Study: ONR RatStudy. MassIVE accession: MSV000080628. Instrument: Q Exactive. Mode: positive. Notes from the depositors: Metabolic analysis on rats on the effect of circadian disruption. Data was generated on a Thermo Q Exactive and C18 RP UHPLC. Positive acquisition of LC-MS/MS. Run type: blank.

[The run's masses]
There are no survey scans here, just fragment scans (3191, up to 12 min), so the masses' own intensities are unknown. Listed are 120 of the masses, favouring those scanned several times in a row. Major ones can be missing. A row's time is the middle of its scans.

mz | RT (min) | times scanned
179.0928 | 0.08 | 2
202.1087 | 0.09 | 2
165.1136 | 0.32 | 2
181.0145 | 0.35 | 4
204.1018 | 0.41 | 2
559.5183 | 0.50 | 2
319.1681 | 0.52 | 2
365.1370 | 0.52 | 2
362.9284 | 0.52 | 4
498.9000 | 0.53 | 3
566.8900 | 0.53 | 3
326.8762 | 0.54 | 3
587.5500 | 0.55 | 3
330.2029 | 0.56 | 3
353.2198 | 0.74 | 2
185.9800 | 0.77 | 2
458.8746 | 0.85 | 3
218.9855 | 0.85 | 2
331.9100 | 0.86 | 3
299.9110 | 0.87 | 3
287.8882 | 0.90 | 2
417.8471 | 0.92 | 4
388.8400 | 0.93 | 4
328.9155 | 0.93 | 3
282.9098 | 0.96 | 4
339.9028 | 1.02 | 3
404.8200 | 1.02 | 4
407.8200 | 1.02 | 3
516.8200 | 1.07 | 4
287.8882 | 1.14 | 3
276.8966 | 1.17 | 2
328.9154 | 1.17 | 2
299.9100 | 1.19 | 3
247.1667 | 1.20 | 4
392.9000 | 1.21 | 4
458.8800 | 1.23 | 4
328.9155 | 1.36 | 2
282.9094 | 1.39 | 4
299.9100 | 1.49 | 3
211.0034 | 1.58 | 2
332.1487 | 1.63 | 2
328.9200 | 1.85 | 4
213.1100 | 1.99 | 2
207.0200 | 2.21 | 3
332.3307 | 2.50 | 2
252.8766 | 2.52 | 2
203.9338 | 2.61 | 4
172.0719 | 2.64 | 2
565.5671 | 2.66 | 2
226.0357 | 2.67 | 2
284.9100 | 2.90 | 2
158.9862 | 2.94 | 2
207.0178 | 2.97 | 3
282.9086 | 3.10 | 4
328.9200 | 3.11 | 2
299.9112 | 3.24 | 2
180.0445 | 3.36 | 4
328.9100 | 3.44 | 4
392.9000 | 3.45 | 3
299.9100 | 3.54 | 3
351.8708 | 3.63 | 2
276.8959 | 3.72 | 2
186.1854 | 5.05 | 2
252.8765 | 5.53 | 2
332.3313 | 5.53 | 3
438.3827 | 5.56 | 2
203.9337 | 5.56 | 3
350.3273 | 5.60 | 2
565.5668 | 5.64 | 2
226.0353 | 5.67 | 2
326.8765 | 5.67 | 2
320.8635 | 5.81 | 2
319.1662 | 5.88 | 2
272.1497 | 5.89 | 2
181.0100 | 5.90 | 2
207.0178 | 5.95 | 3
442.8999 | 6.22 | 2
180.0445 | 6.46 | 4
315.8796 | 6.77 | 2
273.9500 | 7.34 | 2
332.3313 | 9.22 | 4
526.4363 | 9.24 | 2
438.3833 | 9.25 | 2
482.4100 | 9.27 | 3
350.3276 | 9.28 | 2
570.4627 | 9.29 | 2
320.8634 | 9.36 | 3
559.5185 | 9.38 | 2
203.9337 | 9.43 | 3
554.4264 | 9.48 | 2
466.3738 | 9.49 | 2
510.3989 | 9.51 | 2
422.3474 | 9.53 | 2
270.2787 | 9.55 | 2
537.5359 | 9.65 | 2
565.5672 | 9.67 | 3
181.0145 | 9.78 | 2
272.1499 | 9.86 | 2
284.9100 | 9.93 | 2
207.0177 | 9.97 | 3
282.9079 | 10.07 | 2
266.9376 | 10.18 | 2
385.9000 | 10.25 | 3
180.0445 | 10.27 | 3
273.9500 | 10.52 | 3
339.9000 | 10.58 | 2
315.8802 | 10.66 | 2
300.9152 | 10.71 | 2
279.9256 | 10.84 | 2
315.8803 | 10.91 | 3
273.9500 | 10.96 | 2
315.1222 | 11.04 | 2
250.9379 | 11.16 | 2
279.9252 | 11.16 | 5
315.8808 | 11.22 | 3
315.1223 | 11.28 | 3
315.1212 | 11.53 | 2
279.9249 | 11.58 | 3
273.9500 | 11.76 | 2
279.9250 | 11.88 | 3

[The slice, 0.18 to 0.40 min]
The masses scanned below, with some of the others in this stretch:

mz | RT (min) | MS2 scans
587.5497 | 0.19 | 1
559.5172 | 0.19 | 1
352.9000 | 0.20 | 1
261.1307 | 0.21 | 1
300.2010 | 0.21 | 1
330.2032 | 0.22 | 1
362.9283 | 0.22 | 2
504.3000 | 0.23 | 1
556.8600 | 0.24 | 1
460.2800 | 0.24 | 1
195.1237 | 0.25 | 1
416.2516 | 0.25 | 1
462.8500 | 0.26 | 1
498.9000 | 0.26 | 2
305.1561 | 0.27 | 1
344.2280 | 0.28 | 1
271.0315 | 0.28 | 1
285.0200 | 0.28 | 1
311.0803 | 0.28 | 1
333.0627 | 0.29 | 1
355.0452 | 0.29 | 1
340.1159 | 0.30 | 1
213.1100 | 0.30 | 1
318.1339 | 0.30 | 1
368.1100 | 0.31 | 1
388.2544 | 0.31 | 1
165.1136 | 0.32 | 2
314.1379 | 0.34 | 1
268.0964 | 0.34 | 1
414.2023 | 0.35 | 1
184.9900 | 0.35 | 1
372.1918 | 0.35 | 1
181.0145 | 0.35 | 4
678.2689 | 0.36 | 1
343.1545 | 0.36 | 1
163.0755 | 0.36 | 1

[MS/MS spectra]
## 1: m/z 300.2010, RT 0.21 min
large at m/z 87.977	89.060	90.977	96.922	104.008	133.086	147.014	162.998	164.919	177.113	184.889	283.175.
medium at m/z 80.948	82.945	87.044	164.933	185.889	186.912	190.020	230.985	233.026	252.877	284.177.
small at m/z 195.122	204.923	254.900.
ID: Likely Hexaethylene glycol, OCCOCCOCCOCCOCCOCCO (C12H26O7, [M+NH4]+). Much of the strong signal is not assigned to this ion.

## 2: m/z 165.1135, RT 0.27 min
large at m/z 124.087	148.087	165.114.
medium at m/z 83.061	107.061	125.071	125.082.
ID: The ion is C8H13N4+.
Peak assignments: 83.061 = C4H7N2+ loss of C4H6N2; 107.061 = C6H7N2+ loss of C2H6N2; 124.087 = C6H10N3+ loss of C2H3N; 125.082 = C5H9N4+ loss of C3H4; 148.087 = C8H10N3+ loss of NH3; 165.114 = precursor

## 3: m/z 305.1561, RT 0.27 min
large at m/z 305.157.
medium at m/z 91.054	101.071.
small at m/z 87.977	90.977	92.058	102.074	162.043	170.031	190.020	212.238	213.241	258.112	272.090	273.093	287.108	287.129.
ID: Elutes with scan 1, and the two masses fit one molecule, C12H26O7, as [M+NH4]+ there and [M+Na]+ here. That would make the ion C12H26NaO7+.

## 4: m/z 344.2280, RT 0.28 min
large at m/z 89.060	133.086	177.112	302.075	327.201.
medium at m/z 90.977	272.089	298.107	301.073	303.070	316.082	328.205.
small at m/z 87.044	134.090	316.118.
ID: Ion formula probably C14H34NO8+. The call may need more than this one scan.
Structure candidates for C14H30O8 [M+NH4]+, most likely first: heptaethylene glycol, OCCOCCOCCOCCOCCOCCOCCO 51%; none of these 49%
Peak assignments: 87.044 = C4H7O2+; 89.060 = C4H9O2+; 133.086 = C6H13O3+; 177.112 = C8H17O4+; 327.201 = C14H31O8+ loss of NH3

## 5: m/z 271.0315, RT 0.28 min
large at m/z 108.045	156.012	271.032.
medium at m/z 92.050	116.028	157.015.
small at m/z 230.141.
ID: [M+H]+ of sulfamethizole (C9H10N4O2S2); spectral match. Cc1nnc(NS(=O)(=O)c2ccc(N)cc2)s1. Class: Benzenoids / Benzene and substituted derivatives.
Peak assignments: 92.050 = C6H6N+ (*c1ccc(N)cc1); 108.045 = C6H6NO+; 116.028 = C3H6N3S+; 156.012 = C6H6NO2S+ (*S(=O)(=O)c1ccc(N)cc1); 271.032 = precursor

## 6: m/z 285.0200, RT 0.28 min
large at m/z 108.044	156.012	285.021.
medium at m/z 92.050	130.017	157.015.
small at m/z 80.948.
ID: Neutral formula C10H9ClN4O2S ([M+H]+); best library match Sulfachloropyridazine, SMILES Nc1ccc(S(=O)(=O)Nc2ccc(Cl)nn2)cc1. The isomer Sulfaclozine (Nc1ccc(S(=O)(=O)Nc2cncc(Cl)n2)cc1) fits about as well. (Benzene and substituted derivatives).
Peak assignments: 92.050 = C6H6N+; 108.044 = C6H6NO+; 130.017 = C4H5ClN3+; 156.012 = C6H6NO2S+; 285.021 = precursor

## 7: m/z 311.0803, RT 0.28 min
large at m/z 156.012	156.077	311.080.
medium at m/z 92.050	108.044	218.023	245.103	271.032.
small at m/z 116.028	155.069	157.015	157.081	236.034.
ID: Level 2: Sulfadimethoxine | C12H14N4O4S | [M+H]+ | COc1cc(NS(=O)(=O)c2ccc(N)cc2)nc(OC)n1 The isomer Sulfadoxine (COc1ncnc(NS(=O)(=O)c2ccc(N)cc2)c1OC) fits about as well. Class: Benzene and substituted derivatives.
Peak assignments: 92.050 = C6H6N+; 108.044 = C6H6NO+; 156.012 = C6H6NO2S+; 156.077 = C6H10N3O2+; 218.023 = C6H8N3O4S+ loss of C6H7N; 245.103 = C12H13N4O2+ loss of H2O2S; 311.080 = precursor

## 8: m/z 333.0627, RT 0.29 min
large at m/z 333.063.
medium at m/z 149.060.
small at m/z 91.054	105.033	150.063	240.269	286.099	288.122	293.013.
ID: Elutes with scan 7, and together they fit one molecule, C12H14N4O4S, as [M+H]+ there and [M+Na]+ here. Likely Sulfadimethoxine, COc1cc(NS(=O)(=O)c2ccc(N)cc2)nc(OC)n1 (C12H14N4O4S, [M+Na]+). Class: Benzene and substituted derivatives. This ion alone may not settle the call.
Peak assignments: 91.054 = C7H7+; 105.033 = C7H5O+; 149.060 = C9H9O2+; 333.063 = precursor

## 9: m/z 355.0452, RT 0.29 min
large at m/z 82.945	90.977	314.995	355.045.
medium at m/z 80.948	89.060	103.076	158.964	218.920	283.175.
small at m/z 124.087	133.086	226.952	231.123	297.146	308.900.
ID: Comes out with scan 7, and the two masses fit one molecule, C12H14N4O4S, as [M+H]+ there and [M+2Na-H]+ here. Without that clue: Ion formula probably C13H16N4O2PS2+.

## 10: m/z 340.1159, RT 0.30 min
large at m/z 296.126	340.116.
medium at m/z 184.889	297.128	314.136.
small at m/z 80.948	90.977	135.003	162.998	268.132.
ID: Ion C17H19NNaO5+, likely [M+Na]+ of C17H19NO5; structure open. This ion alone may not settle the call.
Peak assignments: 296.126 = C16H19NNaO3+ loss of CO2; 340.116 = precursor

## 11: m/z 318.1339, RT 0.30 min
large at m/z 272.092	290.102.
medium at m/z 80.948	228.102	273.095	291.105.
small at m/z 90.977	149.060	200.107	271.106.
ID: Comes out with scan 10, and the two masses fit one molecule, C17H19NO5, as [M+Na]+ there and [M+H]+ here. The ion is then C17H20NO5+.
Peak assignments: 149.060 = C9H9O2+; 200.107 = C13H14NO+; 228.102 = C14H14NO2+ loss of C3H6O3; 272.092 = C15H14NO4+ loss of C2H6O; 290.102 = C15H16NO5+ loss of C2H4

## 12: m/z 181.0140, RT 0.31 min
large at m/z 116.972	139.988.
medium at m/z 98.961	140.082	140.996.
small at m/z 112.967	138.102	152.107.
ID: Likely inorganic or metal-containing ion.

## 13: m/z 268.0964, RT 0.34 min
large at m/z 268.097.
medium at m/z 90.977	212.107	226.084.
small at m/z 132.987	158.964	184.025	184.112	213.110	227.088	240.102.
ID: The ion is C16H14NO3+. This scan alone may not settle the call.

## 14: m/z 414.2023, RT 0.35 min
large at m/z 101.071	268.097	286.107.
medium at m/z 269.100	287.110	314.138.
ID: Ranked ion formulas (unconfirmed): C22H28N3O5+ 0.54. The first would be C22H27N3O5 as [M+H]+. If C22H28N3O5+: assigned product ions: 314.138 C18H20NO4+, 286.107 C16H16NO4+, 268.097 C16H14NO3+, 101.071 C4H9N2O+.

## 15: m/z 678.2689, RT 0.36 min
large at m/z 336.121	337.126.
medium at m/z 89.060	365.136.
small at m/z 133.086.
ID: Ranked ion formulas (unconfirmed): C40H40NO9+ 0.12.

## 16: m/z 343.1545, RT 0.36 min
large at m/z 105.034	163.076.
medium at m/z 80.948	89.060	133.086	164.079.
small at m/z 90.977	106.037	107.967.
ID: [M+H]+ of C20H22O5; probably Di(propylene glycol) dibenzoate, CC(COCC(C)OC(=O)c1ccccc1)OC(=O)c1ccccc1 or a near isomer. Class: Benzene and substituted derivatives.
Structure candidates for C20H22O5 [M+H]+, most likely first: Di(propylene glycol) dibenzoate, CC(COCC(C)OC(=O)c1ccccc1)OC(=O)c1ccccc1 30%; 2-(2-benzoyloxypropoxy)propyl benzoate, CC(COC(=O)c1ccccc1)OCC(C)OC(=O)c1ccccc1 11%; 3-(3-benzoyloxypropoxy)propyl benzoate, O=C(OCCCOCCCOC(=O)c1ccccc1)c1ccccc1 10%; 2-(1-benzoyloxypropan-2-yloxy)propyl benzoate, CC(COC(=O)c1ccccc1)OC(C)COC(=O)c1ccccc1 9%; none of these 40%
Peak assignments: 105.034 = C7H5O+; 163.076 = C10H11O2+

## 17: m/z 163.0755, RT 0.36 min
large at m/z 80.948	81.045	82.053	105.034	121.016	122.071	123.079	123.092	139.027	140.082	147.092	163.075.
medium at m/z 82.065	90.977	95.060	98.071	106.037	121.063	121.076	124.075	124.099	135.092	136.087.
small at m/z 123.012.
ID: Ion formula probably C10H11O2+. May be an in-source fragment.

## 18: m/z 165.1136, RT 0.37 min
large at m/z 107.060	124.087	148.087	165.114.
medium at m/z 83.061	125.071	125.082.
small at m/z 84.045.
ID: The ion is C8H13N4+.
Peak assignments: 83.061 = C4H7N2+ loss of C4H6N2; 107.060 = C6H7N2+ loss of C2H6N2; 124.087 = C6H10N3+ loss of C2H3N; 125.082 = C5H9N4+ loss of C3H4; 148.087 = C8H10N3+ loss of NH3; 165.114 = precursor

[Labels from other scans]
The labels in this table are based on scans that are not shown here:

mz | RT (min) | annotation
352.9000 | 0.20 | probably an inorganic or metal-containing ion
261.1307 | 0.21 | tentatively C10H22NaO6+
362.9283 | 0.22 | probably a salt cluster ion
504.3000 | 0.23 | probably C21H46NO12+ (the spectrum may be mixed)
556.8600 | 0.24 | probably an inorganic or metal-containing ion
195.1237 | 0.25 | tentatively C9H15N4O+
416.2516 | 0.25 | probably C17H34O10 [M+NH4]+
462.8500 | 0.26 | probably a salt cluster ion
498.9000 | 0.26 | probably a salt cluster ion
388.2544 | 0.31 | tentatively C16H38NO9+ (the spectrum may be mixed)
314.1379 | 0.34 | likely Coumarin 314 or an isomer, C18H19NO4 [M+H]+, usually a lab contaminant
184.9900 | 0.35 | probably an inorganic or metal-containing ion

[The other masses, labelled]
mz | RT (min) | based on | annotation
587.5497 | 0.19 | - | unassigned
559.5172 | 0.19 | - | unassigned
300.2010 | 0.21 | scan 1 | likely Hexaethylene glycol, C12H26O7 [M+NH4]+ (the spectrum may be mixed), usually a lab contaminant
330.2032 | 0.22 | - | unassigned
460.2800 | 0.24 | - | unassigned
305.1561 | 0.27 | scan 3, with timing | probably [M+Na]+ of the molecule that gives 300.2010 (likely Hexaethylene glycol), usually a lab contaminant
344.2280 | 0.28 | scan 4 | tentatively C14H34NO8+
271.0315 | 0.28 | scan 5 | putatively sulfamethizole, C9H10N4O2S2 [M+H]+, often an added standard
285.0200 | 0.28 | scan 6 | putatively Sulfachloropyridazine or an isomer, C10H9ClN4O2S [M+H]+, often an added standard
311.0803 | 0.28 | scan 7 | putatively Sulfadimethoxine or an isomer, C12H14N4O4S [M+H]+, often an added standard
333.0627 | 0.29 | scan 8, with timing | probably [M+Na]+ of the molecule that gives 311.0803 (putatively Sulfadimethoxine or an isomer), often an added standard
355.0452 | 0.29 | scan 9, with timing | tentatively C13H16N4O2PS2+, though it may just be [M+2Na-H]+ of the molecule that gives 311.0803 (putatively Sulfadimethoxine or an isomer), often an added standard
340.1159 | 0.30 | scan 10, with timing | probably [M+Na]+ of the molecule that gives 318.1339 (C17H19NO5)
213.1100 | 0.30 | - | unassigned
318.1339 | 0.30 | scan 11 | probably C17H19NO5 [M+H]+
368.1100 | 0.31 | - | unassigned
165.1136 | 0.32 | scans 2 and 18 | C8H13N4+
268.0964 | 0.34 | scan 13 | probably C16H14NO3+
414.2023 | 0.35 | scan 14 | unassigned
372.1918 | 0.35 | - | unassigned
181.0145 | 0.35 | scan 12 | probably an inorganic or metal-containing ion
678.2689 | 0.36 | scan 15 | unassigned
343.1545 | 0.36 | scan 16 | likely Di(propylene glycol) dibenzoate or an isomer, C20H22O5 [M+H]+, usually a lab contaminant
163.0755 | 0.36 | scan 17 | tentatively C10H11O2+

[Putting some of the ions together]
- At 0.21 min, 2 masses probably come from one molecule, likely Hexaethylene glycol (C12H26O7), usually a lab contaminant: 300.2010 [M+NH4]+ and 305.1561 [M+Na]+.
- At 0.28 min, 2 masses probably come from one molecule, putatively Sulfadimethoxine or an isomer (C12H14N4O4S), often an added standard: 311.0803 [M+H]+ and 333.0627 [M+Na]+.
- At 0.30 min, 2 masses probably come from one molecule, C17H19NO5: 318.1339 [M+H]+ and 340.1159 [M+Na]+.